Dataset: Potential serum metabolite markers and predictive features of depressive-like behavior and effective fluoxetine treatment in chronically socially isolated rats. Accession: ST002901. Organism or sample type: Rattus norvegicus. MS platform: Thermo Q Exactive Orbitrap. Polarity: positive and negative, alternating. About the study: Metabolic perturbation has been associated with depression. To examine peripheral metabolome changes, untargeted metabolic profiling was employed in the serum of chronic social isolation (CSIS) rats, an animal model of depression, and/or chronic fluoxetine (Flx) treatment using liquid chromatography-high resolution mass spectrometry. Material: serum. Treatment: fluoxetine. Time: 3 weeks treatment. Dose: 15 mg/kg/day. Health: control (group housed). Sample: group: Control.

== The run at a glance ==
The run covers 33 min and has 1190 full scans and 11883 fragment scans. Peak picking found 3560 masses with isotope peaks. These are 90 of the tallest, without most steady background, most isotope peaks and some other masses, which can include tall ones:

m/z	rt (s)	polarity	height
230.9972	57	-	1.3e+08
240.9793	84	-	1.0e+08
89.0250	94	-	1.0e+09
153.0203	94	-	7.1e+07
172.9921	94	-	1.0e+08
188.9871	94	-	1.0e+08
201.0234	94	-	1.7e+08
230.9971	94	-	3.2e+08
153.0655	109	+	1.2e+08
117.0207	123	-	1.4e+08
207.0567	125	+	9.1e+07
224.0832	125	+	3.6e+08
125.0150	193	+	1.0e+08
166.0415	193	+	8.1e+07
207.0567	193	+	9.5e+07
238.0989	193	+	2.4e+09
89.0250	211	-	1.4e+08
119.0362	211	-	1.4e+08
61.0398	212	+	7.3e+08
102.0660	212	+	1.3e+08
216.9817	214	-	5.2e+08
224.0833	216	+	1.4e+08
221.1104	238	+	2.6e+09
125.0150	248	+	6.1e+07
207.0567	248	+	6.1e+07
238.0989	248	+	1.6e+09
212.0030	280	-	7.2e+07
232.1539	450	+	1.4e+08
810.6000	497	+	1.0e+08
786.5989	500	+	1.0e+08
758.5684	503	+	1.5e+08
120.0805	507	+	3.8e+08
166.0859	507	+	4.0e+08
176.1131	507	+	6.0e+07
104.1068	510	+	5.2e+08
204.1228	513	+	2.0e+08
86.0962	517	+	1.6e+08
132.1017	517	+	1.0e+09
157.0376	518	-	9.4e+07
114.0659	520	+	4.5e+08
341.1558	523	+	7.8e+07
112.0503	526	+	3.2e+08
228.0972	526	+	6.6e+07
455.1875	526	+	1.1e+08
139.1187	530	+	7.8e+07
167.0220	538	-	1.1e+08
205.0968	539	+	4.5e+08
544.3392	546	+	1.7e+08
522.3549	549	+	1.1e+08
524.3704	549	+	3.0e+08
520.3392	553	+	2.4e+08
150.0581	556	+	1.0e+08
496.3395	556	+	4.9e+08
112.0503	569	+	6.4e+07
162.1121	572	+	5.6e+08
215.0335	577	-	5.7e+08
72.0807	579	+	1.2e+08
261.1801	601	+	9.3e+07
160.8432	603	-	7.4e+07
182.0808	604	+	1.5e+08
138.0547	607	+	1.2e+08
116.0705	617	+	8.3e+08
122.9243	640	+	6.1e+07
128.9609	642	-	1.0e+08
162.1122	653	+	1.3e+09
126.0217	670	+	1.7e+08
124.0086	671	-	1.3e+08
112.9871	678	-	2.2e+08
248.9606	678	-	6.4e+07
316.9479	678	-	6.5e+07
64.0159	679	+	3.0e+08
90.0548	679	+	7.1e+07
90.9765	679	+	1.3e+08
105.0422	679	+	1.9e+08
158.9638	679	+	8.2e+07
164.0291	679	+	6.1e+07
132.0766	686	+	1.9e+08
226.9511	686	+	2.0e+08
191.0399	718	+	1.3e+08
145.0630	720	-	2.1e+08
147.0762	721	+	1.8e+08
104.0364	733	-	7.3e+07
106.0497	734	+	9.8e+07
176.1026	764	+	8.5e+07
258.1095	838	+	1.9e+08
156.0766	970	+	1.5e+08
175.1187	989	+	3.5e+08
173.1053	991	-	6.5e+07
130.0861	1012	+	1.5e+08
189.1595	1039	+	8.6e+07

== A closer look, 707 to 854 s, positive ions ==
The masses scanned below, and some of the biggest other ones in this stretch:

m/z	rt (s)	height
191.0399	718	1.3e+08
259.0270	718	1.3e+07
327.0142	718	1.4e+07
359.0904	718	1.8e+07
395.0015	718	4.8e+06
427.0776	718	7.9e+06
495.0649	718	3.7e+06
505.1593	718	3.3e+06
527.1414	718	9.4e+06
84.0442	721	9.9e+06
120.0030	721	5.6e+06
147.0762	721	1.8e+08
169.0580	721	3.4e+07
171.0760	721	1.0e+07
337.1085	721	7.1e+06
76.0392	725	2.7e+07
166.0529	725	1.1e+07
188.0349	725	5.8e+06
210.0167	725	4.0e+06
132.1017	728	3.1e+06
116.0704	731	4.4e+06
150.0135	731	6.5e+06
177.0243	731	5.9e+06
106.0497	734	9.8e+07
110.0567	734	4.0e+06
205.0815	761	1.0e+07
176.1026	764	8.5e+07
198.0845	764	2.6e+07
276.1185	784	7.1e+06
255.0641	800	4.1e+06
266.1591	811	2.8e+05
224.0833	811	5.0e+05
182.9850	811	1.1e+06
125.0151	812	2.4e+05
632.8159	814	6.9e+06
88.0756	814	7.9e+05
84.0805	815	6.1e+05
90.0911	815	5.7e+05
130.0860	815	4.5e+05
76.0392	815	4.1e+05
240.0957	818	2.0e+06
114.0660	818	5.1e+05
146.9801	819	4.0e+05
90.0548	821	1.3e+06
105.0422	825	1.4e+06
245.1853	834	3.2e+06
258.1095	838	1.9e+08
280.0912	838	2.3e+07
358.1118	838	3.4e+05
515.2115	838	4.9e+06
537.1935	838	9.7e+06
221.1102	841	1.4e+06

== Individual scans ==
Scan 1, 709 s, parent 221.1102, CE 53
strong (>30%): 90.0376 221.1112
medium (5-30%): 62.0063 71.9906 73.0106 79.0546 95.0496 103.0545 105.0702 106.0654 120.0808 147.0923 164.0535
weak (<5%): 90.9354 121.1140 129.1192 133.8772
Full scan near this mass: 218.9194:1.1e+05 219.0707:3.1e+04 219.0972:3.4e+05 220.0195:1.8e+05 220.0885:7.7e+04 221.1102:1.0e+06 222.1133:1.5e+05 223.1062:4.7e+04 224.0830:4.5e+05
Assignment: [M+H]+ of C12H16N2S; best candidate, uncertain: Xylazine, Cc1cccc(C)c1NC1=NCCCS1. Confidence 0.52.
Chance of each structure for C12H16N2S [M+H]+:
- Xylazine, Cc1cccc(C)c1NC1=NCCCS1 0.52
- not listed 0.48
Assigned peaks:
- 62.0063 CH4NS+
- 71.9906 C2H2NS+
- 73.0106 C3H5S+
- 79.0546 C6H7+
- 90.0376 C3H8NS+
- 103.0545 C8H7+
- 105.0702 C8H9+
- 106.0654 C7H8N+
- 120.0808 C8H10N+
- 147.0923 C9H11N2+ (loss of C3H6S)
- 164.0535 C9H10NS+ (loss of C3H7N)
- 221.1112 C12H17N2S+ precursor

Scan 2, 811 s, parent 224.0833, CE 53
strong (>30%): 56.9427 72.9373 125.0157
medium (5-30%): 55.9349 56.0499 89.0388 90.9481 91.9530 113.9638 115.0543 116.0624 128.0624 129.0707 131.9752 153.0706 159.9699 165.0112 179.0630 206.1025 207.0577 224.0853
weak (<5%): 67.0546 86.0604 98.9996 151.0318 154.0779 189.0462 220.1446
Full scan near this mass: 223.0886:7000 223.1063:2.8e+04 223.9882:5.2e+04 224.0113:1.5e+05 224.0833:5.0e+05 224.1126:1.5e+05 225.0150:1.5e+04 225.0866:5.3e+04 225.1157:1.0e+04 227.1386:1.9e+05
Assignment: Neutral losses: NH3 to 207.0577.

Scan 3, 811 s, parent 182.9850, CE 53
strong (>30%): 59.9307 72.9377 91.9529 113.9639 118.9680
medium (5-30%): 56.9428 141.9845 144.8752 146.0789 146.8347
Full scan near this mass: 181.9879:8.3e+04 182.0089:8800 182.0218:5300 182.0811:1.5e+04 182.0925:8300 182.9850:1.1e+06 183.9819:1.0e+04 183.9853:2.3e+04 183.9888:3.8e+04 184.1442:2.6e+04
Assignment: Likely inorganic or metal-containing ion. Confidence 0.80.

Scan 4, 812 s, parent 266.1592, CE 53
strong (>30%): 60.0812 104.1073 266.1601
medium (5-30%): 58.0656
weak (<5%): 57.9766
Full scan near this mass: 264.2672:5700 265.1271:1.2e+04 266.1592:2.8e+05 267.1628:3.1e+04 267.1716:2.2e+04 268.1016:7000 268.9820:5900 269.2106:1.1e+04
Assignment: Tentatively C[N+](C)(C)CCOC1OC(CO)C(O)C(O)C1O or a related isomer (C11H24NO6, [M]+). Confidence 0.52.
Chance of each structure for C11H24NO6 [M]+:
- C[N+](C)(C)CCOC1OC(CO)C(O)C(O)C1O 0.28
- C[N+](C)(C)CCOCC1OC(O)C(O)C(O)C1O 0.05
- not listed 0.67
Assigned peaks:
- 58.0656 C3H8N+
- 60.0812 C3H10N+
- 104.1073 C5H14NO+
- 266.1601 C11H24NO6+ precursor

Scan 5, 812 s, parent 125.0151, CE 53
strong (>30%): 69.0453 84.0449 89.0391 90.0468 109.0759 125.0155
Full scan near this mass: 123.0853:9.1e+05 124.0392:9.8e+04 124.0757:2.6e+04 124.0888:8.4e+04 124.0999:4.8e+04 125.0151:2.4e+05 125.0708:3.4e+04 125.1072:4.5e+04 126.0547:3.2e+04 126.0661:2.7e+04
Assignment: Composition C7H6Cl+; not identified further. May be an in-source fragment.

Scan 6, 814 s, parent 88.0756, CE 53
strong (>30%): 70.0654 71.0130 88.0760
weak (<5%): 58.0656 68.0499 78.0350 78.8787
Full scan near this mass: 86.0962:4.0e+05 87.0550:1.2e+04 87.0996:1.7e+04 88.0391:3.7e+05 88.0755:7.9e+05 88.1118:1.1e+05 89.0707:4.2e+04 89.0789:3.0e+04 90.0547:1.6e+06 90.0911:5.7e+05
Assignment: Likely formula C4H9NO ([M+H]+, ion C4H10NO+).

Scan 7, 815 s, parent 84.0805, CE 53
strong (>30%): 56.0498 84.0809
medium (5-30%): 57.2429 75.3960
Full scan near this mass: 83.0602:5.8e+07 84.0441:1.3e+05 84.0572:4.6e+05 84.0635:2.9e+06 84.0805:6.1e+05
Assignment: Likely formula C5H9N ([M+H]+, ion C5H10N+). This scan alone may not settle the call. Confidence 0.75. The spectrum may be mixed.
Chance of each structure for C5H9N [M+H]+:
- Pentanenitrile, CCCCC#N 0.29
- 2-Methylbutyronitrile, CCC(C)C#N 0.05
- 1-methyl-1-azaspiro[2.2]pentane, CN1CC12CC2 0.03
- not listed 0.63
Assigned peaks:
- 56.0498 C3H6N+ (loss of C2H4)
- 84.0809 C5H10N+ precursor

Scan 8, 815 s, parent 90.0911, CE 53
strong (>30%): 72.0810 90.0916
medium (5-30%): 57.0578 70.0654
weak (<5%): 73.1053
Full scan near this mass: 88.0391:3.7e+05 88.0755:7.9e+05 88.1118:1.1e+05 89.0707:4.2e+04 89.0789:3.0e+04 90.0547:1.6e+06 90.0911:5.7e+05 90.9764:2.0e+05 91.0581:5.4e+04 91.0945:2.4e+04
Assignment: [M+H]+ of C4H11NO; best candidate, uncertain: Dimethylethanolamine, CN(C)CCO. Confidence 0.58. The spectrum may be mixed.
Chance of each structure for C4H11NO [M+H]+:
- Dimethylethanolamine, CN(C)CCO 0.58
- not listed 0.42
Assigned peaks:
- 72.0810 C4H10N+ (loss of H2O)
- 90.0916 C4H12NO+ precursor

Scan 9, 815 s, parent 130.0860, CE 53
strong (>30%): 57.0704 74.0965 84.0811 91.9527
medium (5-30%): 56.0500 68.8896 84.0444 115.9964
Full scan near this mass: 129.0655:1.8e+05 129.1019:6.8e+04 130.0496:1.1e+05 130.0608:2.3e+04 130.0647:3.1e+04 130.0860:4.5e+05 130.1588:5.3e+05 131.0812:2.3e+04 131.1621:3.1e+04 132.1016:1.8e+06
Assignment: Likely formula C6H11NO2 ([M+H]+, ion C6H12NO2+). Confidence 0.89. The spectrum may be mixed.
Chance of each structure for C6H11NO2 [M+H]+:
- Pipecolic acid, O=C(O)C1CCCCN1 0.20
- cycloleucine, NC1(C(=O)O)CCCC1 0.04
- 2-imino-3-methylpentanoic acid, CCC(C)C(=N)C(=O)O 0.04
- N-(2-methylpropyl)-2-oxoacetamide, CC(C)CNC(=O)C=O 0.03
- not listed 0.69
Assigned peaks:
- 56.0500 C3H6N+ (loss of C3H6O2)
- 57.0704 C4H9+ (loss of C2H3NO2)
- 74.0965 C4H12N+ (loss of C2O2)
- 84.0444 C4H6NO+ (loss of C2H6O)
- 84.0811 C5H10N+ (loss of CH2O2)

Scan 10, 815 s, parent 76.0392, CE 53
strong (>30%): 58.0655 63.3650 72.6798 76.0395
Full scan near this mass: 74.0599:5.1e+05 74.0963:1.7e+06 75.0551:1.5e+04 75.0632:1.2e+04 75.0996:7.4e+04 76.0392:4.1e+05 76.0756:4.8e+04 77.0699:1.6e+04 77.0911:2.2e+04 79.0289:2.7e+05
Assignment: Composition C2H6NO2+; not identified further. This scan alone may not settle the call. Much of the strong signal is not assigned to this ion.

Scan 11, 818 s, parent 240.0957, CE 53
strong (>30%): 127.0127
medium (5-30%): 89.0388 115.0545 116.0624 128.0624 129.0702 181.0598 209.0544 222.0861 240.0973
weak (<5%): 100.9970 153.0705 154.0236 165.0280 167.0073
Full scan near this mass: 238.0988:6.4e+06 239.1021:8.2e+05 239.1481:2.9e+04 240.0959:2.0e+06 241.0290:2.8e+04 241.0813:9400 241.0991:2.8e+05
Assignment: Composition C13H17ClNO+; not identified further. What was isolated is the M+2 isotope of that ion.

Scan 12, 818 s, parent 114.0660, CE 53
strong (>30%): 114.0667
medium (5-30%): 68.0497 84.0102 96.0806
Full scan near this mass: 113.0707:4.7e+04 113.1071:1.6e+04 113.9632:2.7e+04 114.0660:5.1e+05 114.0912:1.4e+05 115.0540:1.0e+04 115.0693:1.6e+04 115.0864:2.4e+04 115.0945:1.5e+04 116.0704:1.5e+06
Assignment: Likely formula C4H7N3O ([M+H]+, ion C4H8N3O+).

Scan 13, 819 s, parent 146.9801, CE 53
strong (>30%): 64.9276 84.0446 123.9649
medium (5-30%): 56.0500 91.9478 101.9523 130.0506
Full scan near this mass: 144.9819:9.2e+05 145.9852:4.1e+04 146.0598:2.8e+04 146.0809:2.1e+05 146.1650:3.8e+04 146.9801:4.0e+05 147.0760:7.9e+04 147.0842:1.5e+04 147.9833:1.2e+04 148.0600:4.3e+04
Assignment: Likely inorganic or metal-containing ion. This scan alone may not settle the call. Confidence 0.78.

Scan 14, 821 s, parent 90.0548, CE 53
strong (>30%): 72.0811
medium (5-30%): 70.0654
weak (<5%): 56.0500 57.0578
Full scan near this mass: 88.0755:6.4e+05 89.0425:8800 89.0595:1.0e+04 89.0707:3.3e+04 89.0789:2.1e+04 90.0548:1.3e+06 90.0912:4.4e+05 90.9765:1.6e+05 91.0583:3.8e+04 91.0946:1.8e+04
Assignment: Best ion formula, uncertain: C3H8NO2+. Much of the strong signal is not assigned to this ion.

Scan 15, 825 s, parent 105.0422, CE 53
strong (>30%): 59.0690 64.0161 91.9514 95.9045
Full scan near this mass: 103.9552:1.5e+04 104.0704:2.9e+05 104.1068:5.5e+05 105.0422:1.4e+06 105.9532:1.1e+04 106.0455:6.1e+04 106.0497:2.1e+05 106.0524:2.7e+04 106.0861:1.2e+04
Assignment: Best ion formula, uncertain: C4H6N2Na+.

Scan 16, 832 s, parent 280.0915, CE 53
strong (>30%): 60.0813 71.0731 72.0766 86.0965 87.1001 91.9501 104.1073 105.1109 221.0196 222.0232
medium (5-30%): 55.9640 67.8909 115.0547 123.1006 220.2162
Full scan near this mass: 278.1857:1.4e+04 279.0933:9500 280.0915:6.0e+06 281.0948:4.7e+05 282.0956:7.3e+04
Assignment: Composition C8H20NNaO6P+; not identified further. Much of the strong signal is not assigned to this ion.

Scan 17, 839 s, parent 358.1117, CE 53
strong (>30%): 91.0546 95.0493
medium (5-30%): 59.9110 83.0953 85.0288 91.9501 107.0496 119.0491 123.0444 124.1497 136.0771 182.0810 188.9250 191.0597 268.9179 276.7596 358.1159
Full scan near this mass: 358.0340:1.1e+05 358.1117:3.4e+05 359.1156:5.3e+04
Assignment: Likely formula C15H19NO9 ([M+H]+, ion C15H20NO9+). Confidence 0.88.
Chance of each structure for C15H19NO9 [M+H]+:
- NC(Cc1ccc(OC2OC(C(=O)O)C(O)C(O)C2O)cc1)C(=O)O (in silico) 0.19
- not listed 0.81
Assigned peaks:
- 85.0288 C4H5O2+
- 91.0546 C7H7+
- 95.0493 C6H7O+
- 107.0496 C7H7O+
- 119.0491 C8H7O+
- 123.0444 C7H7O2+
- 136.0771 C8H10NO+
- 182.0810 C9H12NO3+
- 358.1159 C15H20NO9+ precursor

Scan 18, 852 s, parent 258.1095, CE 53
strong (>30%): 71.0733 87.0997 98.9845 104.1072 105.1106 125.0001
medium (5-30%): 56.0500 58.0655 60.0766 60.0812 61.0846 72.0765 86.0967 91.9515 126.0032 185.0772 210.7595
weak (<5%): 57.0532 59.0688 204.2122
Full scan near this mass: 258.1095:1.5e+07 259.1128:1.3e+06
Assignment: This mass peaks at the same time as that of scan 16, and the two masses fit one molecule, C8H20NO6P, as [M+Na]+ there and [M+H]+ here. So this ion is probably C8H21NO6P+.
Assigned peaks:
- 56.0500 C3H6N+
- 58.0655 C3H8N+
- 60.0812 C3H10N+
- 86.0967 C5H12N+
- 98.9845 H4O4P+
- 104.1072 C5H14NO+
- 125.0001 C2H6O4P+

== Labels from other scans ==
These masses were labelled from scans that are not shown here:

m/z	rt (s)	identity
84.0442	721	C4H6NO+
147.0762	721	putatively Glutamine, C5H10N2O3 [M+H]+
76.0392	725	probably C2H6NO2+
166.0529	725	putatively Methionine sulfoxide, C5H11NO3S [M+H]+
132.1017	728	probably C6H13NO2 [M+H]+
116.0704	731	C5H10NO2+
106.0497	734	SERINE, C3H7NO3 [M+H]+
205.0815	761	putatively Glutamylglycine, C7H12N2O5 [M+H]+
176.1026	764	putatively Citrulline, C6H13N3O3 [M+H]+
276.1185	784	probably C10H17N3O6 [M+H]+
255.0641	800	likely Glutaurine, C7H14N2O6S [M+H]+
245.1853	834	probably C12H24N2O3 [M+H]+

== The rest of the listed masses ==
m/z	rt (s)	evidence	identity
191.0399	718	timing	probably [M+2Na-H]+ of the molecule that gives 147.0762 (putatively Glutamine)
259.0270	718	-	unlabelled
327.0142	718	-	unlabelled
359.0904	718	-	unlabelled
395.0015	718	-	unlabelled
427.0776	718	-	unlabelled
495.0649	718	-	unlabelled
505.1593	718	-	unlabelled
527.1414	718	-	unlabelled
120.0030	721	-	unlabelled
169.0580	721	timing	probably [M+Na]+ of the molecule that gives 147.0762 (putatively Glutamine)
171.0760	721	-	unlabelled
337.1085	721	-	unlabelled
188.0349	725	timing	probably [M+Na]+ of the molecule that gives 166.0529 (putatively Methionine sulfoxide)
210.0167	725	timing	probably [M+2Na-H]+ of the molecule that gives 166.0529 (putatively Methionine sulfoxide)
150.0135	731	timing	probably [M+2Na-H]+ of the molecule that gives 106.0497 (SERINE)
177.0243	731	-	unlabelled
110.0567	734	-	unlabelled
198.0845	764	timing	probably [M+Na]+ of the molecule that gives 176.1026 (putatively Citrulline)
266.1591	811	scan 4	tentatively C[N+](C)(C)CCOC1OC(CO)C(O)C(O)C1O or an isomer, C11H24NO6 [M]+
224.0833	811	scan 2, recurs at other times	unlabelled (perhaps background, or a peak's tail)
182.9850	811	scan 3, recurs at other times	probably an inorganic or metal-containing ion (perhaps background, or a peak's tail)
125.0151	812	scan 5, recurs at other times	probably C7H6Cl+ (perhaps background, or a peak's tail)
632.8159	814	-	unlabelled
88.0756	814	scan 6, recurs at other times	probably C4H9NO [M+H]+ (perhaps background, or a peak's tail)
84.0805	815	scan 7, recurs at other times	probably C5H9N [M+H]+ (the spectrum may be mixed) (perhaps background, or a peak's tail)
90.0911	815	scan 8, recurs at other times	tentatively Dimethylethanolamine, C4H11NO [M+H]+ (the spectrum may be mixed) (perhaps background, or a peak's tail)
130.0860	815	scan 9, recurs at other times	probably C6H11NO2 [M+H]+ (the spectrum may be mixed) (perhaps background, or a peak's tail)
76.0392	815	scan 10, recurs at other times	probably C2H6NO2+ (the spectrum may be mixed) (perhaps background, or a peak's tail)
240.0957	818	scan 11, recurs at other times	perhaps an isotope peak of C13H17ClNO+ (perhaps background, or a peak's tail)
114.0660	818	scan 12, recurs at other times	probably C4H7N3O [M+H]+ (perhaps background, or a peak's tail)
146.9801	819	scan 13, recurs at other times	probably an inorganic or metal-containing ion (perhaps background, or a peak's tail)
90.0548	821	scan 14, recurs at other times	tentatively C3H8NO2+ (the spectrum may be mixed) (perhaps background, or a peak's tail)
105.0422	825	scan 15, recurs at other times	tentatively C4H6N2Na+ (perhaps background, or a peak's tail)
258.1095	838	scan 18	C8H21NO6P+, which with 280.0912, 515.2115 and 537.1935 fits [M+H]+ of C8H20NO6P
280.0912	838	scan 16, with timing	probably [M+Na]+ of the molecule that gives 258.1095 (C8H20NO6P)
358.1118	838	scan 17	probably C15H19NO9 [M+H]+
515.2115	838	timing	probably [2M+H]+ of the molecule that gives 258.1095 (C8H20NO6P)
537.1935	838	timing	probably [2M+Na]+ of the molecule that gives 258.1095 (C8H20NO6P)
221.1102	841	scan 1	tentatively Xylazine, C12H16N2S [M+H]+

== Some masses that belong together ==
- At 721 s, 3 masses probably come from one molecule, putatively Glutamine (C5H10N2O3): 147.0762 [M+H]+, 169.0580 [M+Na]+ and 191.0399 [M+2Na-H]+.
- At 725 s, 3 masses probably come from one molecule, putatively Methionine sulfoxide (C5H11NO3S): 166.0529 [M+H]+, 188.0349 [M+Na]+ and 210.0167 [M+2Na-H]+.
- At 734 s, 2 masses probably come from one molecule, SERINE (C3H7NO3): 106.0497 [M+H]+ and 150.0135 [M+2Na-H]+.
- At 764 s, 2 masses probably come from one molecule, putatively Citrulline (C6H13N3O3): 176.1026 [M+H]+ and 198.0845 [M+Na]+.
- At 838 s, 4 masses probably come from one molecule, C8H20NO6P: 258.1095 [M+H]+, 280.0912 [M+Na]+, 515.2115 [2M+H]+ and 537.1935 [2M+Na]+.